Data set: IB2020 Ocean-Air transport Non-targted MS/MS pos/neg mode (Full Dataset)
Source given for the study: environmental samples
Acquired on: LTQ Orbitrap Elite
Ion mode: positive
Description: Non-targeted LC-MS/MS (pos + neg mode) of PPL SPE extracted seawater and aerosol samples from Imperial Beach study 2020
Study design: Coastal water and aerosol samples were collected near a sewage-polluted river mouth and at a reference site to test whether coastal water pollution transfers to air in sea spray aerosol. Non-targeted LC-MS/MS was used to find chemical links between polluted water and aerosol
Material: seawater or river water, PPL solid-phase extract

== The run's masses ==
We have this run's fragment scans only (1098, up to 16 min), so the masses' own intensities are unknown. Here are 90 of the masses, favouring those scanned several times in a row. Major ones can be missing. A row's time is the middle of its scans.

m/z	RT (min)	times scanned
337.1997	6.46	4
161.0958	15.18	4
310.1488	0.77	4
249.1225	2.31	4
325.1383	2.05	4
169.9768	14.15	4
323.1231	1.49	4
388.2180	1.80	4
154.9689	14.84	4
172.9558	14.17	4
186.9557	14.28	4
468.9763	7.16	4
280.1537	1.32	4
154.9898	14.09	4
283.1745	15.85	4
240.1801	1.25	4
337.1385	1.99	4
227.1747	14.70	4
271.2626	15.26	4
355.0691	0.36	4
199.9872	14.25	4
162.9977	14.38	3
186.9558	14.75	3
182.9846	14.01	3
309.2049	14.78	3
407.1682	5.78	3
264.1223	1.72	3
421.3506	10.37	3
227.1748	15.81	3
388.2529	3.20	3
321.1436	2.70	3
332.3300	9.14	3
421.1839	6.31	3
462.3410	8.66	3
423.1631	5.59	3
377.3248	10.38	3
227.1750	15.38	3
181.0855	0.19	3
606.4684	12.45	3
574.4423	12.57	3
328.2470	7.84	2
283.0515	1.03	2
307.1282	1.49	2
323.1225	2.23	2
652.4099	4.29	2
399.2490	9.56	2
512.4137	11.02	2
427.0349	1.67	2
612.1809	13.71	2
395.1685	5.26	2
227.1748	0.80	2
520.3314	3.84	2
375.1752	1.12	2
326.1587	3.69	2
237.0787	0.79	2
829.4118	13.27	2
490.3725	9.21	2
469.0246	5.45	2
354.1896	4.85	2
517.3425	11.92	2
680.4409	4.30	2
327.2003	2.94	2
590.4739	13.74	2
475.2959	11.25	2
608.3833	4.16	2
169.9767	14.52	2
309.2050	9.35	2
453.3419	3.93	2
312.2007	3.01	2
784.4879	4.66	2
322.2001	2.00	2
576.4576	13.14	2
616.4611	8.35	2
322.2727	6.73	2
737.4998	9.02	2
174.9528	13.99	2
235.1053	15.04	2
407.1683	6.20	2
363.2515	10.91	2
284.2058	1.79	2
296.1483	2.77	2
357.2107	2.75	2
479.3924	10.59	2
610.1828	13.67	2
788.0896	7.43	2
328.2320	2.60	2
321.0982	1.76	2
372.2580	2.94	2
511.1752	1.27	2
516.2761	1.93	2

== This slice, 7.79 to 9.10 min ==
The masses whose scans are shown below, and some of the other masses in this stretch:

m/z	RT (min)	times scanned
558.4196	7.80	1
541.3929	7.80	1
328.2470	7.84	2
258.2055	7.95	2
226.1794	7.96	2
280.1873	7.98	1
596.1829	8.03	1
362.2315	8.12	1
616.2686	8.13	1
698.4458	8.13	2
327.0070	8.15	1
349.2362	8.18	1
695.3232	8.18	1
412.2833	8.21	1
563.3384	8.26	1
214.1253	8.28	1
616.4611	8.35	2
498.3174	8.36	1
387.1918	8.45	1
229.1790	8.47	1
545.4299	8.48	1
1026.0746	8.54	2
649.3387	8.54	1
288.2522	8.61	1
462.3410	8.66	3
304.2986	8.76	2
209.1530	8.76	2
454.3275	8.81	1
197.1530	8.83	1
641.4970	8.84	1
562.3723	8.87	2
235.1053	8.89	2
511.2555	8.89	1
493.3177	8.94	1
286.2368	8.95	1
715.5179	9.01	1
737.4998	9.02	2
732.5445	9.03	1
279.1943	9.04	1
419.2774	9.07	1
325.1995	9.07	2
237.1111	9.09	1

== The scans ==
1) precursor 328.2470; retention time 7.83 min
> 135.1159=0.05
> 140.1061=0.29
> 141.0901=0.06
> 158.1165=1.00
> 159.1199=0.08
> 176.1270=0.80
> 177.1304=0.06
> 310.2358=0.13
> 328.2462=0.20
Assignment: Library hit: C1CCCCC(C)OC(=O)CC(O)C(CC(C)C)NC(=O)CC1; C18H33NO4; [M+H]+. Stereochemistry is not determined.
Peaks: 328.2462 precursor; 310.2358 C18H32NO3+; 176.1270 C8H18NO3+; 158.1165 C8H16NO2+; 140.1061 C8H14NO+; 135.1159 C10H15+

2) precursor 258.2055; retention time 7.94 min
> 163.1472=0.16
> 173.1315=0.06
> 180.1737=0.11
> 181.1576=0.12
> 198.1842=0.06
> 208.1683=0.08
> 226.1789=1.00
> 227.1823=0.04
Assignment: Ion C14H28NO3+, likely [M+H]+ of C14H27NO3; structure open. Likely class: Fatty Acyls.
Peaks: 226.1789 C13H24NO2+; 208.1683 C13H22NO+; 198.1842 C12H24NO+; 181.1576 C12H21O+; 180.1737 C12H22N+; 173.1315 C13H17+; 163.1472 C12H19+
Possible structures for C14H27NO3 [M+H]+ (probability): COC(=O)CCCCCCCCCCCC(N)=O (in silico): 0.09; 14-amino-14-oxotetradecanoic acid, NC(=O)CCCCCCCCCCCCC(=O)O (in silico): 0.03; other: 0.88

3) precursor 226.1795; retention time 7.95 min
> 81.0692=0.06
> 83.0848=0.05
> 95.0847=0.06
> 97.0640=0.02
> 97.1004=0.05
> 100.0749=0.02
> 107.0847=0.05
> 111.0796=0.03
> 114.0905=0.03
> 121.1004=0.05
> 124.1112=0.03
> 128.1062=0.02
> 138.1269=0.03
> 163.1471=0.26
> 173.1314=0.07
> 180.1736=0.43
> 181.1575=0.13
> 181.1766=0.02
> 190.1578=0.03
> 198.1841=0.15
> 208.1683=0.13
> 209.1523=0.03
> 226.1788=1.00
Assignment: The ion is C13H24NO2+.
Peaks: 226.1788 precursor; 209.1523 C13H21O2+; 208.1683 C13H22NO+; 198.1841 C12H24NO+; 190.1578 C13H20N+; 181.1575 C12H21O+; 180.1736 C12H22N+; 173.1314 C13H17+; 163.1471 C12H19+; 138.1269 C9H16N+; 128.1062 C7H14NO+; 124.1112 C8H14N+; 121.1004 C9H13+; 114.0905 C6H12NO+; 111.0796 C7H11O+; 107.0847 C8H11+; 100.0749 C5H10NO+; 97.1004 C7H13+; 97.0640 C6H9O+; 95.0847 C7H11+; 83.0848 C6H11+; 81.0692 C6H9+

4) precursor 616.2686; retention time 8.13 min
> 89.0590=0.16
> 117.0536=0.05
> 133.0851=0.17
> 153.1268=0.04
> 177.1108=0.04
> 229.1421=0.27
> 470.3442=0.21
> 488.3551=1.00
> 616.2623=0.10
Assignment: Low-mass fragments fit 133.0851 C6H13O3+, 89.0590 C4H9O2+. Often a marker: 133.0851 (polyethylene glycol unit), 89.0590 (polyethylene glycol unit); isomers are possible. No formula scored well. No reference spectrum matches.

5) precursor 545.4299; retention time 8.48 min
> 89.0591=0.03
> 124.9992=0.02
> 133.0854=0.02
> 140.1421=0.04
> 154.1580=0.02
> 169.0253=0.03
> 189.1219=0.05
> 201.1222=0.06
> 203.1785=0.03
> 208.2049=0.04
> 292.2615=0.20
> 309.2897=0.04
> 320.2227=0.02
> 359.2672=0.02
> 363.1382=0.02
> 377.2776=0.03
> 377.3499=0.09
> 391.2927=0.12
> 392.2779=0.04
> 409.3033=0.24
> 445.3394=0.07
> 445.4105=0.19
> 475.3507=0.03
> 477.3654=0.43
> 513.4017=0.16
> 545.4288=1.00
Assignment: Ion C33H57N2O4+, likely [M+H]+ of C33H56N2O4; structure open.
Peaks: 545.4288 precursor; 513.4017 C32H53N2O3+; 477.3654 C28H49N2O4+; 475.3507 C28H47N2O4+; 445.4105 C29H53N2O+; 445.3394 C27H45N2O3+; 409.3033 C23H41N2O4+; 392.2779 C23H38NO4+; 391.2927 C23H39N2O3+; 377.3499 C24H45N2O+; 377.2776 C22H37N2O3+; 359.2672 C22H35N2O2+; 292.2615 C19H34NO+; 208.2049 C14H26N+; 203.1785 C15H23+; 201.1222 C9H17N2O3+; 189.1219 C8H17N2O3+; 154.1580 C10H20N+; 140.1421 C9H18N+

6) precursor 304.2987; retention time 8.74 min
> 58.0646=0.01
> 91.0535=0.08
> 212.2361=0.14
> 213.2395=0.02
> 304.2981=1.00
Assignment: Benzododecinium, CCCCCCCCCCCC[N+](C)(C)Cc1ccccc1 or a close isomer (C21H38N, [M]+). Likely class: Benzene and substituted derivatives.
Peaks: 304.2981 precursor; 212.2361 C14H30N+; 91.0535 C7H7+; 58.0646 C3H8N+

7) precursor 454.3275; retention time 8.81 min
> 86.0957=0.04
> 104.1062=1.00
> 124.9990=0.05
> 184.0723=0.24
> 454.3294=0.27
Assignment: Probably LPC O-14:0, C22H48NO6P, as [M+H]+.
Peaks: 454.3294 precursor; 184.0723 C5H15NO4P+; 124.9990 C2H6O4P+; 104.1062 C5H14NO+; 86.0957 C5H12N+

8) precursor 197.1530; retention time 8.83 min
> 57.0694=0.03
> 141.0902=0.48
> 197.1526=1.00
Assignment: Ion C12H21O2+, likely [M+H]+ of C12H20O2; structure open.
Peaks: 197.1526 precursor; 141.0902 C8H13O2+; 57.0694 C4H9+
Possible structures for C12H20O2 [M+H]+ (probability): 2-tert-butyl-5,5-dimethylcyclohexane-1,3-dione, CC1(C)CC(=O)C(C(C)(C)C)C(=O)C1: 0.12; other: 0.88

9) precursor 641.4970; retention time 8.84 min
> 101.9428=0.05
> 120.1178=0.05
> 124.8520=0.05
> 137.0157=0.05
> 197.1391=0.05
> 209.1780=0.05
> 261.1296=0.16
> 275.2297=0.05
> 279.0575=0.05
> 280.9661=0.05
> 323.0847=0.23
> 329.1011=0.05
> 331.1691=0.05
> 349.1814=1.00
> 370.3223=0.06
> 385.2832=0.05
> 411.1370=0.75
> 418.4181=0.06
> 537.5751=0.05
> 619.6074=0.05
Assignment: Best ion formula, uncertain: C37H69O8+. This scan alone may not settle the call.

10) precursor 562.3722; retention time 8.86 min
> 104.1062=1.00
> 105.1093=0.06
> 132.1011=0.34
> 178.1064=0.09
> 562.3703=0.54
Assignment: [M+H]+ of C32H51NO7; a weak lead is LDGCC 22:6, CCC=CCC=CCC=CCC=CCC=CCC=CCCC(=O)OCC(O)COC(OCC[N+](C)(C)C)C(=O)[O-] or something close to it.
Peaks: 562.3703 precursor; 178.1064 C7H16NO4+; 132.1011 C6H14NO2+; 104.1062 C5H14NO+

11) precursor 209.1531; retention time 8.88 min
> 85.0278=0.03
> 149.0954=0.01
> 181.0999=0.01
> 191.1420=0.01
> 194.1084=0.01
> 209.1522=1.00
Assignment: The ion is C13H21O2+.
Peaks: 209.1522 precursor; 191.1420 C13H19O+; 149.0954 C10H13O+; 85.0278 C4H5O2+

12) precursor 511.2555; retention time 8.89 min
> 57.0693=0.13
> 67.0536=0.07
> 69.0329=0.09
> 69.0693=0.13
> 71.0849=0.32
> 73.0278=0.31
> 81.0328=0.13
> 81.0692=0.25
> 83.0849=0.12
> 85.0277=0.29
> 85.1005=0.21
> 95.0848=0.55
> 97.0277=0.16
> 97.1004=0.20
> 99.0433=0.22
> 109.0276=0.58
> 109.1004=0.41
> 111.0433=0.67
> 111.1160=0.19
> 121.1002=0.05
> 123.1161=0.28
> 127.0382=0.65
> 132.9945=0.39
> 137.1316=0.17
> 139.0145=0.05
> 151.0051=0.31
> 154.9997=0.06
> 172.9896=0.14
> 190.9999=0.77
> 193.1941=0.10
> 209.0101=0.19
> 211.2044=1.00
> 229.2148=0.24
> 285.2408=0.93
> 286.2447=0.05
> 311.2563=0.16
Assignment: Tentatively the lipid SQMG 14:0 (C23H44O11S, [M+H-H2O]+).
Peaks: 311.2563 C19H35O3+; 285.2408 C17H33O3+; 229.2148 C14H29O2+; 211.2044 C14H27O+; 209.0101 C6H9O6S+; 193.1941 C14H25+; 190.9999 C6H7O5S+; 172.9896 C6H5O4S+; 154.9997 C3H7O5S+; 151.0051 C4H7O4S+; 137.1316 C10H17+; 132.9945 C4H5O3S+; 127.0382 C6H7O3+; 123.1161 C9H15+; 121.1002 C9H13+; 111.1160 C8H15+; 111.0433 C6H7O2+; 109.1004 C8H13+; 109.0276 C6H5O2+; 99.0433 C5H7O2+; 97.1004 C7H13+; 97.0277 C5H5O2+; 95.0848 C7H11+; 85.1005 C6H13+; 85.0277 C4H5O2+; 83.0849 C6H11+; 81.0692 C6H9+; 81.0328 C5H5O+; 73.0278 C3H5O2+; 71.0849 C5H11+; 69.0693 C5H9+; 69.0329 C4H5O+; 67.0536 C5H7+; 57.0693 C4H9+

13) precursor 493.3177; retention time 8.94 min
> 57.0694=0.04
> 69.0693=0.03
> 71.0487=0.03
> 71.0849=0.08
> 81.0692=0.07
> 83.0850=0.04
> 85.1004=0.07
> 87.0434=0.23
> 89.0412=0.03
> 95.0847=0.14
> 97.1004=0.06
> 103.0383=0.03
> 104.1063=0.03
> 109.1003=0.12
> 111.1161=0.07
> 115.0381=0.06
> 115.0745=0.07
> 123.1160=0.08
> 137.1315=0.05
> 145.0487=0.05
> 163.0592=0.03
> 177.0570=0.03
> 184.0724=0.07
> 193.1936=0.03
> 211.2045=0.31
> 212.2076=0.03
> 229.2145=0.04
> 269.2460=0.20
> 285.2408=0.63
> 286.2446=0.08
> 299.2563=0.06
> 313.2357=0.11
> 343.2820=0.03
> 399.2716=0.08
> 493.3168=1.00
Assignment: Low-mass fragments fit 145.0487 C6H9O4+, 137.1315 C10H17+, 123.1160 C9H15+, 115.0745 C6H11O2+, 115.0381 C5H7O3+, 111.1161 C8H15+, 109.1003 C8H13+, 97.1004 C7H13+, 95.0847 C7H11+, 87.0434 C4H7O2+, 85.1004 C6H13+, 83.0850 C6H11+, 81.0692 C6H9+, 71.0849 C5H11+, 71.0487 C4H7O+, 57.0694 C4H9+. Tentative formulas, best first: C25H49O7S+ 0.35. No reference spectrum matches.

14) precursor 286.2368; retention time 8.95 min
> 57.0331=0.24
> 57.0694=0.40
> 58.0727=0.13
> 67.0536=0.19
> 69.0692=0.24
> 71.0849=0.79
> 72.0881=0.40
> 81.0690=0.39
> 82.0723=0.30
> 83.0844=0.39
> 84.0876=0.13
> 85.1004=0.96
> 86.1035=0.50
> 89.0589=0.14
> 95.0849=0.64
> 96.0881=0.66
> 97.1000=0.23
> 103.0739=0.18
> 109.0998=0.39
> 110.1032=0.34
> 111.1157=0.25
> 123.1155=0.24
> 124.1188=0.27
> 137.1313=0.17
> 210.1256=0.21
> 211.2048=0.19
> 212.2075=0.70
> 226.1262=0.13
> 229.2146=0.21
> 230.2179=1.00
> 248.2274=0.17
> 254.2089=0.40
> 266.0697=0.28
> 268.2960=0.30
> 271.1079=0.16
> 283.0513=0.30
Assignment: Neutral losses: CH4O to 254.2089, C2H5NO2 to 211.2048. Low-mass fragments fit 137.1313 C10H17+, 123.1155 C9H15+, 111.1157 C8H15+, 109.0998 C8H13+, 97.1000 C7H13+, 95.0849 C7H11+, 89.0589 C4H9O2+, 85.1004 C6H13+, 83.0844 C6H11+, 81.0690 C6H9+, 71.0849 C5H11+, 69.0692 C5H9+, 67.0536 C5H7+, 57.0694 C4H9+, 57.0331 C3H5O+. No formula scored well. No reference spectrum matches.

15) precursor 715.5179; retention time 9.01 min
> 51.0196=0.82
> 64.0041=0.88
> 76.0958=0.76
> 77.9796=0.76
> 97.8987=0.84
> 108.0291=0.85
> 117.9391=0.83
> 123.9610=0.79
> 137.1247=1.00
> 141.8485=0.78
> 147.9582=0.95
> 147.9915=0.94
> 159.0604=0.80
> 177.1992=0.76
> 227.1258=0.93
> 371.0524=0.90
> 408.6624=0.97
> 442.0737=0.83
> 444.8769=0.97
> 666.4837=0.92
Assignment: Best ion formula, uncertain: C36H75O13+. This scan alone may not settle the call.

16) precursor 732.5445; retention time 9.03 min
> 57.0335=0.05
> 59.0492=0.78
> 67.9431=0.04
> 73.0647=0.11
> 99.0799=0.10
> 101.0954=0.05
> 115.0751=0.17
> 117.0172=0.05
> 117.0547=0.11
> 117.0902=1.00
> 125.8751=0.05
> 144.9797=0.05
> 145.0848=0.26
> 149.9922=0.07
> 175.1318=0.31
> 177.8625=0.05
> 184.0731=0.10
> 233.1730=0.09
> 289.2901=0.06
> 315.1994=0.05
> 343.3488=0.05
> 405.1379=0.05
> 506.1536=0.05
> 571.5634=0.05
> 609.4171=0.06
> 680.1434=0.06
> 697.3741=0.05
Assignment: [M+NH4]+ of C36H74O13, probably PPG (12), CC(O)COC(C)COC(C)COC(C)COC(C)COC(C)COC(C)COC(C)COC(C)COC(C)COC(C)COC(C)CO. Likely class: Organooxygen compounds.
Peaks: 233.1730 C12H25O4+; 175.1318 C9H19O3+; 145.0848 C7H13O3+; 117.0902 C6H13O2+; 117.0547 C5H9O3+; 117.0172 C4H5O4+; 115.0751 C6H11O2+; 101.0954 C6H13O+; 99.0799 C6H11O+; 73.0647 C4H9O+; 59.0492 C3H7O+; 57.0335 C3H5O+
Possible structures for C36H74O13 [M+NH4]+ (probability): PPG (12), CC(O)COC(C)COC(C)COC(C)COC(C)COC(C)COC(C)COC(C)COC(C)COC(C)COC(C)COC(C)CO: 0.90; other: 0.10

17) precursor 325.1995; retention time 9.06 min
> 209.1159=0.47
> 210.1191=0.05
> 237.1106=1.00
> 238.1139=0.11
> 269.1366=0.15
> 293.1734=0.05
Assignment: Ion C18H29O5+, likely [M+H]+ of C18H28O5; structure open.
Peaks: 293.1734 C17H25O4+; 269.1366 C14H21O5+; 237.1106 C13H17O4+; 209.1159 C12H17O3+

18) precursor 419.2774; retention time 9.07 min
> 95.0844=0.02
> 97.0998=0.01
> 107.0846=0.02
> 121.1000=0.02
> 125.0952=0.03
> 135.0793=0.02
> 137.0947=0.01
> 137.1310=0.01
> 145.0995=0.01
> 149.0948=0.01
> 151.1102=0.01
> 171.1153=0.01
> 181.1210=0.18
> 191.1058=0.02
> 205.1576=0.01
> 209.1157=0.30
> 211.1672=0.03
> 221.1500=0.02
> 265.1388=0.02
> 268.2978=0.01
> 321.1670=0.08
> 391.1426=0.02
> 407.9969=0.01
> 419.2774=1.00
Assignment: [M+H]+ of C25H38O5; probably smenopyrone, CCc1oc(C(C)C(O)C(C)C2=C(C)C(=O)C(C)C(C(C)CC)O2)c(C)c(=O)c1C or a near isomer. Likely class: Prenol lipids.
Peaks: 419.2774 precursor; 321.1670 C18H25O5+; 211.1672 C13H23O2+; 209.1157 C12H17O3+; 205.1576 C14H21O+; 191.1058 C12H15O2+; 181.1210 C11H17O2+; 171.1153 C13H15+; 151.1102 C10H15O+; 149.0948 C10H13O+; 145.0995 C11H13+; 137.1310 C10H17+; 137.0947 C9H13O+; 135.0793 C9H11O+; 125.0952 C8H13O+; 121.1000 C9H13+; 107.0846 C8H11+; 97.0998 C7H13+; 95.0844 C7H11+
Possible structures for C25H38O5 [M+H]+ (probability): smenopyrone, CCc1oc(C(C)C(O)C(C)C2=C(C)C(=O)C(C)C(C(C)CC)O2)c(C)c(=O)c1C: 0.38; other: 0.62

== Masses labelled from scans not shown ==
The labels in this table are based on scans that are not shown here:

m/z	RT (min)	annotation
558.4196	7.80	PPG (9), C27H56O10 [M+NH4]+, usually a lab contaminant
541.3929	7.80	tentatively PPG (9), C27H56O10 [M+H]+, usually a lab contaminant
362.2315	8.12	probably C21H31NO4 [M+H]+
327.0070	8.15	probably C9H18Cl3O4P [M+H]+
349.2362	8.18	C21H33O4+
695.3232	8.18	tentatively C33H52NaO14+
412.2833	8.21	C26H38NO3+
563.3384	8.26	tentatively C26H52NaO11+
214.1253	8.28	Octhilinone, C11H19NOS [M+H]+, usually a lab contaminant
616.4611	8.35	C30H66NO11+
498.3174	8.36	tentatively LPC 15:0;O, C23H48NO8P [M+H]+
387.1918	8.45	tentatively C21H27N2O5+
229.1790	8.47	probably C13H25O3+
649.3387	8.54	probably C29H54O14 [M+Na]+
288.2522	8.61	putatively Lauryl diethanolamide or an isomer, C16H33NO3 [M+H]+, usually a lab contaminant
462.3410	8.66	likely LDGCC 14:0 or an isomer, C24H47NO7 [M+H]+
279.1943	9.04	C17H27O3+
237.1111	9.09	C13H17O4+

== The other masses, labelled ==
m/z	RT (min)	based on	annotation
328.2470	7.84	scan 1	putatively CC(C)CC1NC(=O)CCCCCCCC(C)OC(=O)CC1O, C18H33NO4 [M+H]+
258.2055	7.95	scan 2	probably C14H27NO3 [M+H]+
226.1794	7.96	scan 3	C13H24NO2+
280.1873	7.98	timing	probably [M+Na]+ of the molecule that gives 258.2055 (C14H27NO3)
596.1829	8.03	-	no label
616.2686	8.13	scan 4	no label
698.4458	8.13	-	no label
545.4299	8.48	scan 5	probably C33H56N2O4 [M+H]+
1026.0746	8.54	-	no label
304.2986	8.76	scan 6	Benzododecinium or an isomer, C21H38N [M]+, usually a lab contaminant
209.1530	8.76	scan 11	C13H21O2+
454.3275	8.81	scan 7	likely LPC O-14:0, C22H48NO6P [M+H]+
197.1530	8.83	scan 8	probably C12H20O2 [M+H]+
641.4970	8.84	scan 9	tentatively C37H69O8+
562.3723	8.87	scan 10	tentatively LDGCC 22:6 or an isomer, C32H51NO7 [M+H]+
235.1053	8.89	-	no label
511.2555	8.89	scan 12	tentatively SQMG 14:0, C23H44O11S [M+H-H2O]+
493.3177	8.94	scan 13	no label
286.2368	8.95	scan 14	no label
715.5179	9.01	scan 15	tentatively C36H75O13+
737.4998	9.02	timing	probably [M+Na]+ of the molecule that gives 732.5445 (likely PPG (12)), usually a lab contaminant
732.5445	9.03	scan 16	likely PPG (12), C36H74O13 [M+NH4]+, usually a lab contaminant
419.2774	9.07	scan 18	likely smenopyrone or an isomer, C25H38O5 [M+H]+
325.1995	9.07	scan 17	probably C18H28O5 [M+H]+

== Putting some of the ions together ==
- At 7.95 min, 2 masses probably come from one molecule, C14H27NO3: 258.2055 [M+H]+ and 280.1873 [M+Na]+.
- At 9.03 min, 2 masses probably come from one molecule, likely PPG (12) (C36H74O13), usually a lab contaminant: 732.5445 [M+NH4]+ and 737.4998 [M+Na]+.